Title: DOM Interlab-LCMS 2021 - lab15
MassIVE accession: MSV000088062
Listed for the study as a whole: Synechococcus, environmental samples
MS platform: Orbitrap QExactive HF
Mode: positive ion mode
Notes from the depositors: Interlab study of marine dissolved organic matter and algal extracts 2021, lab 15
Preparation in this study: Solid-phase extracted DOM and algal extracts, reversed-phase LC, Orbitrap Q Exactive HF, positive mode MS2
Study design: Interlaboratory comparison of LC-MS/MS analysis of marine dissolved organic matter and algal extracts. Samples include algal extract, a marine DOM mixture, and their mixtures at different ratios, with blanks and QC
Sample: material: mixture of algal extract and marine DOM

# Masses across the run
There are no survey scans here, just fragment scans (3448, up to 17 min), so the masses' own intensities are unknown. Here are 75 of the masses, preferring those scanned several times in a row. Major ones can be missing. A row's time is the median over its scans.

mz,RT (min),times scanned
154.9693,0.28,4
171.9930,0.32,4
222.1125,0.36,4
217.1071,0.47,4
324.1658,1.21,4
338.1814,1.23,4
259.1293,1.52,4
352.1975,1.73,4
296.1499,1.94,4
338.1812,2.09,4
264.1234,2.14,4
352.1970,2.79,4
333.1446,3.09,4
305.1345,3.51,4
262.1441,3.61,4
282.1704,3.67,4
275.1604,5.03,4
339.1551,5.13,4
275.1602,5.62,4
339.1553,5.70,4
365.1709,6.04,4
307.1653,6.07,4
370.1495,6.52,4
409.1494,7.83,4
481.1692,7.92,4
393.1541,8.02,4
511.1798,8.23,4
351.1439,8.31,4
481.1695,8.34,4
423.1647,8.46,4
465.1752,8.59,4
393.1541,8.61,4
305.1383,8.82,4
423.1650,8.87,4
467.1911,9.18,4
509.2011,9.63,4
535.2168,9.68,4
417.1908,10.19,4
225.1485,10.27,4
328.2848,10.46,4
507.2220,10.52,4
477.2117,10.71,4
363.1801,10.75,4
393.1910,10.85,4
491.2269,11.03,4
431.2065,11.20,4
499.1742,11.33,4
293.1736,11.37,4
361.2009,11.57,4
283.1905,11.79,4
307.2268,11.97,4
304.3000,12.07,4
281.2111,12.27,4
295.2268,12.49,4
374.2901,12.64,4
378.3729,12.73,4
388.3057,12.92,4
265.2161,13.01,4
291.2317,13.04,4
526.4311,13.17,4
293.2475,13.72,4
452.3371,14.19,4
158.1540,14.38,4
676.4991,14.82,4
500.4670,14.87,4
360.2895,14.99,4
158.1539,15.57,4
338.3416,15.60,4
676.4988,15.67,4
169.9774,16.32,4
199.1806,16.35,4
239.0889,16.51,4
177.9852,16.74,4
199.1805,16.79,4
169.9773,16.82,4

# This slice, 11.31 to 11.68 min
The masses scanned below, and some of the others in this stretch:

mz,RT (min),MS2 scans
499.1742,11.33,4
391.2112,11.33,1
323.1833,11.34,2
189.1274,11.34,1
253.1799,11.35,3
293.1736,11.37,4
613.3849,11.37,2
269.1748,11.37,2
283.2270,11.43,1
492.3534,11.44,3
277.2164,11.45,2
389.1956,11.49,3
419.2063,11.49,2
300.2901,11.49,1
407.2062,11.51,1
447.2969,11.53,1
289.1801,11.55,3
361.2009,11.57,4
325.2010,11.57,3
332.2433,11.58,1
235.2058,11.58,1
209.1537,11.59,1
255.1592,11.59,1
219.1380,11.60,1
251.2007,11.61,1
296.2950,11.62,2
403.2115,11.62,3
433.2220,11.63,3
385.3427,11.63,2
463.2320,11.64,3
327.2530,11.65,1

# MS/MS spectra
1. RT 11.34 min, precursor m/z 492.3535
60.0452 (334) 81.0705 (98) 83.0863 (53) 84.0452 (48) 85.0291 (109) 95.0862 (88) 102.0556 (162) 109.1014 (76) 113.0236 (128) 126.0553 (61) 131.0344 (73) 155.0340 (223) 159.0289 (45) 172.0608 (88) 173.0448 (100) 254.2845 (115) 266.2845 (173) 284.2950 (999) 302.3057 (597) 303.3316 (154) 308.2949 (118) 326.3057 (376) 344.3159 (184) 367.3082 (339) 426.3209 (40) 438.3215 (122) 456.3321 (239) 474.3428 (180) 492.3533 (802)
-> C25H50NO8+; most likely C25H49NO8 as [M+H]+. No structure assigned. Estimated probability 0.84.
Fragment ions:
- 60.0452: C2H6NO+
- 81.0705: C6H9+
- 83.0863: C6H11+
- 84.0452: C4H6NO+
- 85.0291: C4H5O2+
- 95.0862: C7H11+
- 102.0556: C4H8NO2+
- 109.1014: C8H13+
- 113.0236: C5H5O3+
- 126.0553: C6H8NO2+
- 131.0344: C5H7O4+
- 155.0340: C7H7O4+
- 159.0289: C6H7O5+
- 172.0608: C7H10NO4+
- 173.0448: C7H9O5+
- 254.2845: C17H36N+
- 266.2845: C18H36N+
- 284.2950: C18H38NO+
- 302.3057: C18H40NO2+
- 308.2949: C20H38NO+
- 326.3057: C20H40NO2+
- 344.3159: C20H42NO3+
- 426.3209: C24H44NO5+
- 438.3215: C25H44NO5+ (3 H2O lost)
- 456.3321: C25H46NO6+ (2 H2O lost)
- 474.3428: C25H48NO7+ (H2O lost)
- 492.3533: C25H50NO8+ precursor

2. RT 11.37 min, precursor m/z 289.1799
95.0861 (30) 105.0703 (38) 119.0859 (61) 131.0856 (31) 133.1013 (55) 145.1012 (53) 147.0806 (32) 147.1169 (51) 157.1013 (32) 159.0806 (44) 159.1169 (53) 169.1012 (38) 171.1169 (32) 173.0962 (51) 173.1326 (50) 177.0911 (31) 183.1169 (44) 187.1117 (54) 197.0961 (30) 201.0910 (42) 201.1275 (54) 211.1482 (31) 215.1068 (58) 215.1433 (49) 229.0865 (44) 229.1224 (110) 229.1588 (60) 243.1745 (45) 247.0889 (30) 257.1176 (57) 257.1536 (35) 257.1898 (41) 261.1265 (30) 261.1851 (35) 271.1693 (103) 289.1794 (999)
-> Ion formula C18H25O3+; adduct and structure open. Estimated probability 0.99.
Fragment ions:
- 95.0861: C7H11+
- 105.0703: C8H9+
- 119.0859: C9H11+
- 131.0856: C10H11+
- 133.1013: C10H13+
- 145.1012: C11H13+
- 147.0806: C10H11O+
- 147.1169: C11H15+
- 157.1013: C12H13+
- 159.0806: C11H11O+
- 159.1169: C12H15+
- 169.1012: C13H13+
- 171.1169: C13H15+
- 173.0962: C12H13O+
- 173.1326: C13H17+
- 177.0911: C11H13O2+
- 183.1169: C14H15+
- 187.1117: C13H15O+
- 201.0910: C13H13O2+ (C5H12O lost)
- 201.1275: C14H17O+ (C4H8O2 lost)
- 211.1482: C16H19+ (C2H6O3 lost)
- 215.1068: C14H15O2+ (C4H10O lost)
- 215.1433: C15H19O+ (C3H6O2 lost)
- 229.1224: C15H17O2+ (C3H8O lost)
- 229.1588: C16H21O+ (C2H4O2 lost)
- 243.1745: C17H23O+ (CH2O2 lost)
- 257.1536: C17H21O2+ (CH4O lost)
- 261.1851: C17H25O2+ (CO lost)
- 271.1693: C18H23O2+ (H2O lost)
- 289.1794: C18H25O3+ precursor

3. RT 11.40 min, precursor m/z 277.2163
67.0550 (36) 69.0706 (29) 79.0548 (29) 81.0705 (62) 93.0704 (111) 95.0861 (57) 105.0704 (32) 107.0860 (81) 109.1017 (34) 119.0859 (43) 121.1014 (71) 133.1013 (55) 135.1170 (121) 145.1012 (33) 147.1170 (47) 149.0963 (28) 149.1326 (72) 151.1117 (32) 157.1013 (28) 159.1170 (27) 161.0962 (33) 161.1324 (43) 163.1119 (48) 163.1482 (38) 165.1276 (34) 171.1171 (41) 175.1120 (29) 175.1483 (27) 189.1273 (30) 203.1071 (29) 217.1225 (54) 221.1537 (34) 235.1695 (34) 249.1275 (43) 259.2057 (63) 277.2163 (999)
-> Ion formula C18H29O2+; adduct and structure open. Estimated probability 1.00.
Fragment ions:
- 67.0550: C5H7+
- 69.0706: C5H9+
- 79.0548: C6H7+
- 81.0705: C6H9+
- 93.0704: C7H9+
- 95.0861: C7H11+
- 105.0704: C8H9+
- 107.0860: C8H11+
- 109.1017: C8H13+
- 119.0859: C9H11+
- 121.1014: C9H13+
- 133.1013: C10H13+
- 135.1170: C10H15+
- 145.1012: C11H13+
- 147.1170: C11H15+
- 149.0963: C10H13O+
- 149.1326: C11H17+
- 151.1117: C10H15O+
- 159.1170: C12H15+
- 161.0962: C11H13O+
- 161.1324: C12H17+
- 163.1119: C11H15O+
- 163.1482: C12H19+
- 165.1276: C11H17O+
- 175.1120: C12H15O+
- 175.1483: C13H19+
- 189.1273: C13H17O+ (C5H12O lost)
- 221.1537: C14H21O2+ (C4H8 lost)
- 235.1695: C15H23O2+ (C3H6 lost)
- 259.2057: C18H27O+ (H2O lost)
- 277.2163: C18H29O2+ precursor

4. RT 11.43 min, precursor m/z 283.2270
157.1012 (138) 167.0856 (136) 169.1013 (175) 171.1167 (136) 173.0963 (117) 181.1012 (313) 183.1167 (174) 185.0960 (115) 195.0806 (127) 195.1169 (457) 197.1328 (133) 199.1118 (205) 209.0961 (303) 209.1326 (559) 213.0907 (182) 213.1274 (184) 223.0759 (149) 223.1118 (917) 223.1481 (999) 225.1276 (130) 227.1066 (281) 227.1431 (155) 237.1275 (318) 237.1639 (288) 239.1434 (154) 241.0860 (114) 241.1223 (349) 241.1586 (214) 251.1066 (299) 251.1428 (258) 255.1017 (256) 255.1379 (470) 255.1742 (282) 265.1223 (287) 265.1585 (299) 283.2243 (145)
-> Formula: undetermined. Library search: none.

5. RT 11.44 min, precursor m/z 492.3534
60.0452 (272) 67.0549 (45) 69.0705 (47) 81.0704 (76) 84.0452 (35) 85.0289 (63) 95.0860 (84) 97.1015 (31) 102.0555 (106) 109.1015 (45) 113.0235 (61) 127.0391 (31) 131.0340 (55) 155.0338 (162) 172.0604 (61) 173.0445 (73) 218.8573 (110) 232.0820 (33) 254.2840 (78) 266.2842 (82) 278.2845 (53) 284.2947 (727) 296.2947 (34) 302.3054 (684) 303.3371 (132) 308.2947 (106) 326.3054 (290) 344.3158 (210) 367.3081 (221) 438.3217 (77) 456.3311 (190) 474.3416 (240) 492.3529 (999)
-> C25H50NO8+; most likely C25H49NO8 as [M+H]+. No structure assigned. Estimated probability 0.84.
Fragment ions:
- 60.0452: C2H6NO+
- 67.0549: C5H7+
- 69.0705: C5H9+
- 81.0704: C6H9+
- 84.0452: C4H6NO+
- 85.0289: C4H5O2+
- 95.0860: C7H11+
- 97.1015: C7H13+
- 102.0555: C4H8NO2+
- 109.1015: C8H13+
- 113.0235: C5H5O3+
- 127.0391: C6H7O3+
- 131.0340: C5H7O4+
- 155.0338: C7H7O4+
- 172.0604: C7H10NO4+
- 173.0445: C7H9O5+
- 232.0820: C9H14NO6+
- 254.2840: C17H36N+
- 266.2842: C18H36N+
- 278.2845: C19H36N+
- 284.2947: C18H38NO+
- 296.2947: C19H38NO+
- 302.3054: C18H40NO2+
- 308.2947: C20H38NO+
- 326.3054: C20H40NO2+
- 344.3158: C20H42NO3+
- 438.3217: C25H44NO5+ (3 H2O lost)
- 456.3311: C25H46NO6+ (2 H2O lost)
- 474.3416: C25H48NO7+ (H2O lost)
- 492.3529: C25H50NO8+ precursor

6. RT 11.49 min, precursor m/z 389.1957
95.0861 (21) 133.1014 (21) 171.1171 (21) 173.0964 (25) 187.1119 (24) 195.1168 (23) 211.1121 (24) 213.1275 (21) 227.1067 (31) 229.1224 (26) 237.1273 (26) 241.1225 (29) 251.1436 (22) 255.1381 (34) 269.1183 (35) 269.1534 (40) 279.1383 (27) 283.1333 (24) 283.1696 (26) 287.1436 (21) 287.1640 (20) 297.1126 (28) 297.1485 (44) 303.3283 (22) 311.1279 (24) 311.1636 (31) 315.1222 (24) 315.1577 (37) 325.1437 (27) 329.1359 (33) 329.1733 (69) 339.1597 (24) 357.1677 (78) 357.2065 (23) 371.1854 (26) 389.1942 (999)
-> Mass differences fit H2O to 371.1854. Low-mass fragments fit 171.1171 C13H15+, 133.1014 C10H13+, 95.0861 C7H11+. Formula: undetermined. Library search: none.

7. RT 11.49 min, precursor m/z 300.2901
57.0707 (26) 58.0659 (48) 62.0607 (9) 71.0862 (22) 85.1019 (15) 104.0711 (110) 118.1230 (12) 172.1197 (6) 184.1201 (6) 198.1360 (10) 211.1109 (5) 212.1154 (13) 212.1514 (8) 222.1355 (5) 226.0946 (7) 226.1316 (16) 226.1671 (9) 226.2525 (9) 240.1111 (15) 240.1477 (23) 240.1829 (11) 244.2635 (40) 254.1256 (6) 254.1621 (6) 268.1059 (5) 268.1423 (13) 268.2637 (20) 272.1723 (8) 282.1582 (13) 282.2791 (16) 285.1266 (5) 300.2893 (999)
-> Ion formula C18H38NO2+; adduct and structure open. Estimated probability 0.98.
Fragment ions:
- 57.0707: C4H9+
- 58.0659: C3H8N+
- 62.0607: C2H8NO+
- 71.0862: C5H11+
- 85.1019: C6H13+
- 104.0711: C4H10NO2+
- 118.1230: C6H16NO+
- 226.2525: C15H32N+ (C3H6O2 lost)
- 244.2635: C15H34NO+ (C3H4O lost)
- 268.2637: C17H34NO+ (CH4O lost)
- 282.2791: C18H36NO+ (H2O lost)
- 300.2893: C18H38NO2+ precursor

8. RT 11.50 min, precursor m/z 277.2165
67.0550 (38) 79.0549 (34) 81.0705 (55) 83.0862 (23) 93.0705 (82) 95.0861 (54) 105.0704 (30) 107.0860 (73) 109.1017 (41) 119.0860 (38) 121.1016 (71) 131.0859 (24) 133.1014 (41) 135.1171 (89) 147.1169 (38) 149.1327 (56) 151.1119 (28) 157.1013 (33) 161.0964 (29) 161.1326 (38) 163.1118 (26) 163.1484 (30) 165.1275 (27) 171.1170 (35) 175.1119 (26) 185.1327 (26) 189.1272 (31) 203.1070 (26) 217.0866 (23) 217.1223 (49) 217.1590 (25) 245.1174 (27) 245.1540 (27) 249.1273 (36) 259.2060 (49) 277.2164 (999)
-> Ion formula C18H29O2+; adduct and structure open. Estimated probability 1.00.
Fragment ions:
- 67.0550: C5H7+
- 79.0549: C6H7+
- 81.0705: C6H9+
- 83.0862: C6H11+
- 93.0705: C7H9+
- 95.0861: C7H11+
- 105.0704: C8H9+
- 107.0860: C8H11+
- 109.1017: C8H13+
- 119.0860: C9H11+
- 121.1016: C9H13+
- 131.0859: C10H11+
- 133.1014: C10H13+
- 135.1171: C10H15+
- 147.1169: C11H15+
- 149.1327: C11H17+
- 151.1119: C10H15O+
- 161.0964: C11H13O+
- 161.1326: C12H17+
- 163.1118: C11H15O+
- 163.1484: C12H19+
- 165.1275: C11H17O+
- 175.1119: C12H15O+
- 189.1272: C13H17O+ (C5H12O lost)
- 217.1590: C15H21O+ (C3H8O lost)
- 259.2060: C18H27O+ (H2O lost)
- 277.2164: C18H29O2+ precursor

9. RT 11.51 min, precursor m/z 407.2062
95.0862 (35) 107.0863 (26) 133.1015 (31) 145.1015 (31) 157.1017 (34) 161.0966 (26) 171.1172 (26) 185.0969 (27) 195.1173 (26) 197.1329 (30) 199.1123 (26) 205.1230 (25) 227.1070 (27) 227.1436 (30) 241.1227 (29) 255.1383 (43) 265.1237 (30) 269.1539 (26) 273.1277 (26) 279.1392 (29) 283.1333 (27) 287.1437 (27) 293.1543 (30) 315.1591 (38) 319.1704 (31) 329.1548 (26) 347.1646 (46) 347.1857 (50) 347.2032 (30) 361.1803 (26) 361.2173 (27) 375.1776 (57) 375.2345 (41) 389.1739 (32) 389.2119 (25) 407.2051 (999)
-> Tentative composition C22H31O7+. Estimated probability 0.69.
Fragment ions:
- 95.0862: C7H11+
- 107.0863: C8H11+
- 133.1015: C10H13+
- 145.1015: C11H13+
- 157.1017: C12H13+
- 161.0966: C11H13O+
- 171.1172: C13H15+
- 185.0969: C13H13O+
- 195.1173: C15H15+
- 197.1329: C15H17+
- 199.1123: C14H15O+
- 205.1230: C13H17O2+
- 227.1070: C15H15O2+
- 227.1436: C16H19O+
- 241.1227: C16H17O2+
- 255.1383: C17H19O2+
- 269.1539: C18H21O2+
- 273.1277: C20H17O+
- 279.1392: C19H19O2+
- 287.1437: C21H19O+
- 293.1543: C20H21O2+
- 315.1591: C19H23O4+ (C3H8O3 lost)
- 347.1857: C20H27O5+ (C2H4O2 lost)
- 407.2051: C22H31O7+ precursor

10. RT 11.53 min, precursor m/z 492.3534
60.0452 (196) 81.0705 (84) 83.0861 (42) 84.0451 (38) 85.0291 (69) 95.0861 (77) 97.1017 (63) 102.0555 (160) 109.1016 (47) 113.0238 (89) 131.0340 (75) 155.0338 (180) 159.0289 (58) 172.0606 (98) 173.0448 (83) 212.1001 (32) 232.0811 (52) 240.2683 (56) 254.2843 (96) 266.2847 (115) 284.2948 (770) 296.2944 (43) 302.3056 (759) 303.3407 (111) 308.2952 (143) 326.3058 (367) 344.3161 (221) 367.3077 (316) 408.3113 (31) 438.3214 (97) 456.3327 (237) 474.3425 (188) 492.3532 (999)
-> C25H50NO8+; most likely C25H49NO8 as [M+H]+. No structure assigned. Estimated probability 0.84.
Fragment ions:
- 60.0452: C2H6NO+
- 81.0705: C6H9+
- 83.0861: C6H11+
- 84.0451: C4H6NO+
- 85.0291: C4H5O2+
- 95.0861: C7H11+
- 97.1017: C7H13+
- 102.0555: C4H8NO2+
- 109.1016: C8H13+
- 113.0238: C5H5O3+
- 131.0340: C5H7O4+
- 155.0338: C7H7O4+
- 159.0289: C6H7O5+
- 172.0606: C7H10NO4+
- 173.0448: C7H9O5+
- 232.0811: C9H14NO6+
- 240.2683: C16H34N+
- 254.2843: C17H36N+
- 266.2847: C18H36N+
- 284.2948: C18H38NO+
- 296.2944: C19H38NO+
- 302.3056: C18H40NO2+
- 308.2952: C20H38NO+
- 326.3058: C20H40NO2+
- 344.3161: C20H42NO3+
- 408.3113: C24H42NO4+
- 438.3214: C25H44NO5+ (3 H2O lost)
- 456.3327: C25H46NO6+ (2 H2O lost)
- 474.3425: C25H48NO7+ (H2O lost)
- 492.3532: C25H50NO8+ precursor

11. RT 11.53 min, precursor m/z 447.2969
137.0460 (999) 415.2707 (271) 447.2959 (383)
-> Mass differences fit CH4O to 415.2707. Low-mass fragments fit 137.0460 C5H5N4O+. Formula candidates: C24H39N4O4+, score 0.33. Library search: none.

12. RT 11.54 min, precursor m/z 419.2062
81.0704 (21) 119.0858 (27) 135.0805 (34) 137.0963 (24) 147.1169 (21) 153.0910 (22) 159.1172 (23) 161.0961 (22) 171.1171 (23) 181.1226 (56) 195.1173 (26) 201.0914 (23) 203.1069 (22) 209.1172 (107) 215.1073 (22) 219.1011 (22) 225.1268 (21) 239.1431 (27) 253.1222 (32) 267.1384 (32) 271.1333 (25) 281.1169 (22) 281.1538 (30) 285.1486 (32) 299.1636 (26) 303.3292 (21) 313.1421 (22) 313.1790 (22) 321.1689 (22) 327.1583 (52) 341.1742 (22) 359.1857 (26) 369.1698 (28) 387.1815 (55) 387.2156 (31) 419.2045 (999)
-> Mass differences fit CH4O to 387.1815, C2H4O2 to 359.1857, C6H12O6 to 239.1431. Formula candidates: C23H31O7+, score 0.80. If right, neutral C23H30O7, [M+H]+. If C23H31O7+: assigned ions: 387.1815 C22H27O6+, 369.1698 C22H25O5+, 359.1857 C21H27O5+, 341.1742 C21H25O4+, 299.1636 C19H23O3+, 285.1486 C18H21O3+, 281.1538 C19H21O2+, 271.1333 C17H19O3+, 267.1384 C18H19O2+, 253.1222 C17H17O2+, 239.1431 C17H19O+, 219.1011 C13H15O3+, 215.1073 C14H15O2+, 209.1172 C12H17O3+, 203.1069 C13H15O2+, 201.0914 C13H13O2+, 195.1173 C15H15+, 181.1226 C11H17O2+, 171.1171 C13H15+, 161.0961 C11H13O+, 159.1172 C12H15+, 153.0910 C9H13O2+, 147.1169 C11H15+, 137.0963 C9H13O+, 135.0805 C9H11O+, 119.0858 C9H11+, 81.0704 C6H9+. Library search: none.

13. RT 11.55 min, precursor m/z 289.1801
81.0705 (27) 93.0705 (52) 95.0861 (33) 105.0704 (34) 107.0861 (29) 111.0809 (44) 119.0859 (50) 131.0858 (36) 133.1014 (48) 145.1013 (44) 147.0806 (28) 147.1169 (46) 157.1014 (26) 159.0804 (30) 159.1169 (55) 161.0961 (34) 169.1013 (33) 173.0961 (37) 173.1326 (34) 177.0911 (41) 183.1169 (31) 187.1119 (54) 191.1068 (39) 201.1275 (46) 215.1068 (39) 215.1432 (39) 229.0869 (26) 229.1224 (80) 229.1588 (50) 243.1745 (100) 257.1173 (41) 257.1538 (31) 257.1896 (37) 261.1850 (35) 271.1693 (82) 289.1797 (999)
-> Ion formula C18H25O3+; adduct and structure open. Estimated probability 0.99.
Fragment ions:
- 81.0705: C6H9+
- 93.0705: C7H9+
- 95.0861: C7H11+
- 105.0704: C8H9+
- 107.0861: C8H11+
- 111.0809: C7H11O+
- 119.0859: C9H11+
- 131.0858: C10H11+
- 133.1014: C10H13+
- 145.1013: C11H13+
- 147.0806: C10H11O+
- 147.1169: C11H15+
- 157.1014: C12H13+
- 159.0804: C11H11O+
- 159.1169: C12H15+
- 161.0961: C11H13O+
- 169.1013: C13H13+
- 173.0961: C12H13O+
- 173.1326: C13H17+
- 177.0911: C11H13O2+
- 183.1169: C14H15+
- 187.1119: C13H15O+
- 191.1068: C12H15O2+ (C6H10O lost)
- 201.1275: C14H17O+ (C4H8O2 lost)
- 215.1068: C14H15O2+ (C4H10O lost)
- 215.1432: C15H19O+ (C3H6O2 lost)
- 229.1224: C15H17O2+ (C3H8O lost)
- 229.1588: C16H21O+ (C2H4O2 lost)
- 243.1745: C17H23O+ (CH2O2 lost)
- 257.1538: C17H21O2+ (CH4O lost)
- 261.1850: C17H25O2+ (CO lost)
- 271.1693: C18H23O2+ (H2O lost)
- 289.1797: C18H25O3+ precursor

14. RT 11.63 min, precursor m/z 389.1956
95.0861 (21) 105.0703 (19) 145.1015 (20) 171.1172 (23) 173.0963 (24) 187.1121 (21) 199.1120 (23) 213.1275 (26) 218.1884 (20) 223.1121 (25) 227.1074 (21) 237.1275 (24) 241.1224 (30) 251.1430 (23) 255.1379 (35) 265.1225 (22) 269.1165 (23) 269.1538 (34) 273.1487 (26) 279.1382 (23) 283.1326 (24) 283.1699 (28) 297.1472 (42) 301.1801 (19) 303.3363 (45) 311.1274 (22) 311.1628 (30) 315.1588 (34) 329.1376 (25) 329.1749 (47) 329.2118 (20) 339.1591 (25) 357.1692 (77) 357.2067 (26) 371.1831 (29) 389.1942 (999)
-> Mass differences fit CH4O to 357.1692, C2H4O2 to 329.1749. Low-mass fragments fit 171.1172 C13H15+, 145.1015 C11H13+, 105.0703 C8H9+, 95.0861 C7H11+. Formula: undetermined. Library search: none.

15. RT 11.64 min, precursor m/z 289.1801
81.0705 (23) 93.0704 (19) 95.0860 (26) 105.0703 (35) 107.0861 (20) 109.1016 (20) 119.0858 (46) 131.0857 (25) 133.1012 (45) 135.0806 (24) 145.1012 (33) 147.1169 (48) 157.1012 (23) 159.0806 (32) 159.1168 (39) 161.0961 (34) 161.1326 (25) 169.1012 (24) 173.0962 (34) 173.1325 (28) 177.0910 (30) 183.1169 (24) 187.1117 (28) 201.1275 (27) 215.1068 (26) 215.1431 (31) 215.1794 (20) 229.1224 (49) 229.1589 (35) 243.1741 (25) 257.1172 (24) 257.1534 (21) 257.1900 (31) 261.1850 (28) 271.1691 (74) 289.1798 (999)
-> Ion formula C18H25O3+; adduct and structure open. Estimated probability 0.99.
Fragment ions:
- 81.0705: C6H9+
- 93.0704: C7H9+
- 95.0860: C7H11+
- 105.0703: C8H9+
- 107.0861: C8H11+
- 109.1016: C8H13+
- 119.0858: C9H11+
- 131.0857: C10H11+
- 133.1012: C10H13+
- 135.0806: C9H11O+
- 145.1012: C11H13+
- 147.1169: C11H15+
- 157.1012: C12H13+
- 159.0806: C11H11O+
- 159.1168: C12H15+
- 161.0961: C11H13O+
- 161.1326: C12H17+
- 169.1012: C13H13+
- 173.0962: C12H13O+
- 173.1325: C13H17+
- 177.0910: C11H13O2+
- 183.1169: C14H15+
- 187.1117: C13H15O+
- 201.1275: C14H17O+ (C4H8O2 lost)
- 215.1068: C14H15O2+ (C4H10O lost)
- 215.1431: C15H19O+ (C3H6O2 lost)
- 215.1794: C16H23+ (C2H2O3 lost)
- 229.1224: C15H17O2+ (C3H8O lost)
- 229.1589: C16H21O+ (C2H4O2 lost)
- 243.1741: C17H23O+ (CH2O2 lost)
- 257.1534: C17H21O2+ (CH4O lost)
- 261.1850: C17H25O2+ (CO lost)
- 271.1691: C18H23O2+ (H2O lost)
- 289.1798: C18H25O3+ precursor

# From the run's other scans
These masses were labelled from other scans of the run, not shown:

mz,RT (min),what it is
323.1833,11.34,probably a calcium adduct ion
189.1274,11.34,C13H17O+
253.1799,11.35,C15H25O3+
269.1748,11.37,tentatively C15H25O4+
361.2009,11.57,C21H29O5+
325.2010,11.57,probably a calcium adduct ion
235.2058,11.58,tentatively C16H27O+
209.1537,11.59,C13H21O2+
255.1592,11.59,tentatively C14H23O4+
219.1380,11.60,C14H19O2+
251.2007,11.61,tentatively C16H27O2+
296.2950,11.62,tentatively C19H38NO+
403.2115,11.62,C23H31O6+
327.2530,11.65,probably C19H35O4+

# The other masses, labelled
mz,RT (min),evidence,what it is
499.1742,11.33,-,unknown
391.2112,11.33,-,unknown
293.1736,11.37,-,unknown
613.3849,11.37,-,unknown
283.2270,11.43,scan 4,unknown
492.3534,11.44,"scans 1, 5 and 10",probably C25H49NO8 [M+H]+
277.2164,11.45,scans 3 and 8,C18H29O2+
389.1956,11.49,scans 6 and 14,unknown
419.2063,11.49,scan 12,unknown
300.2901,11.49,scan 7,C18H38NO2+
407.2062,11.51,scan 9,tentatively C22H31O7+
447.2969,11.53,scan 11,unknown
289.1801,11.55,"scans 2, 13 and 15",C18H25O3+
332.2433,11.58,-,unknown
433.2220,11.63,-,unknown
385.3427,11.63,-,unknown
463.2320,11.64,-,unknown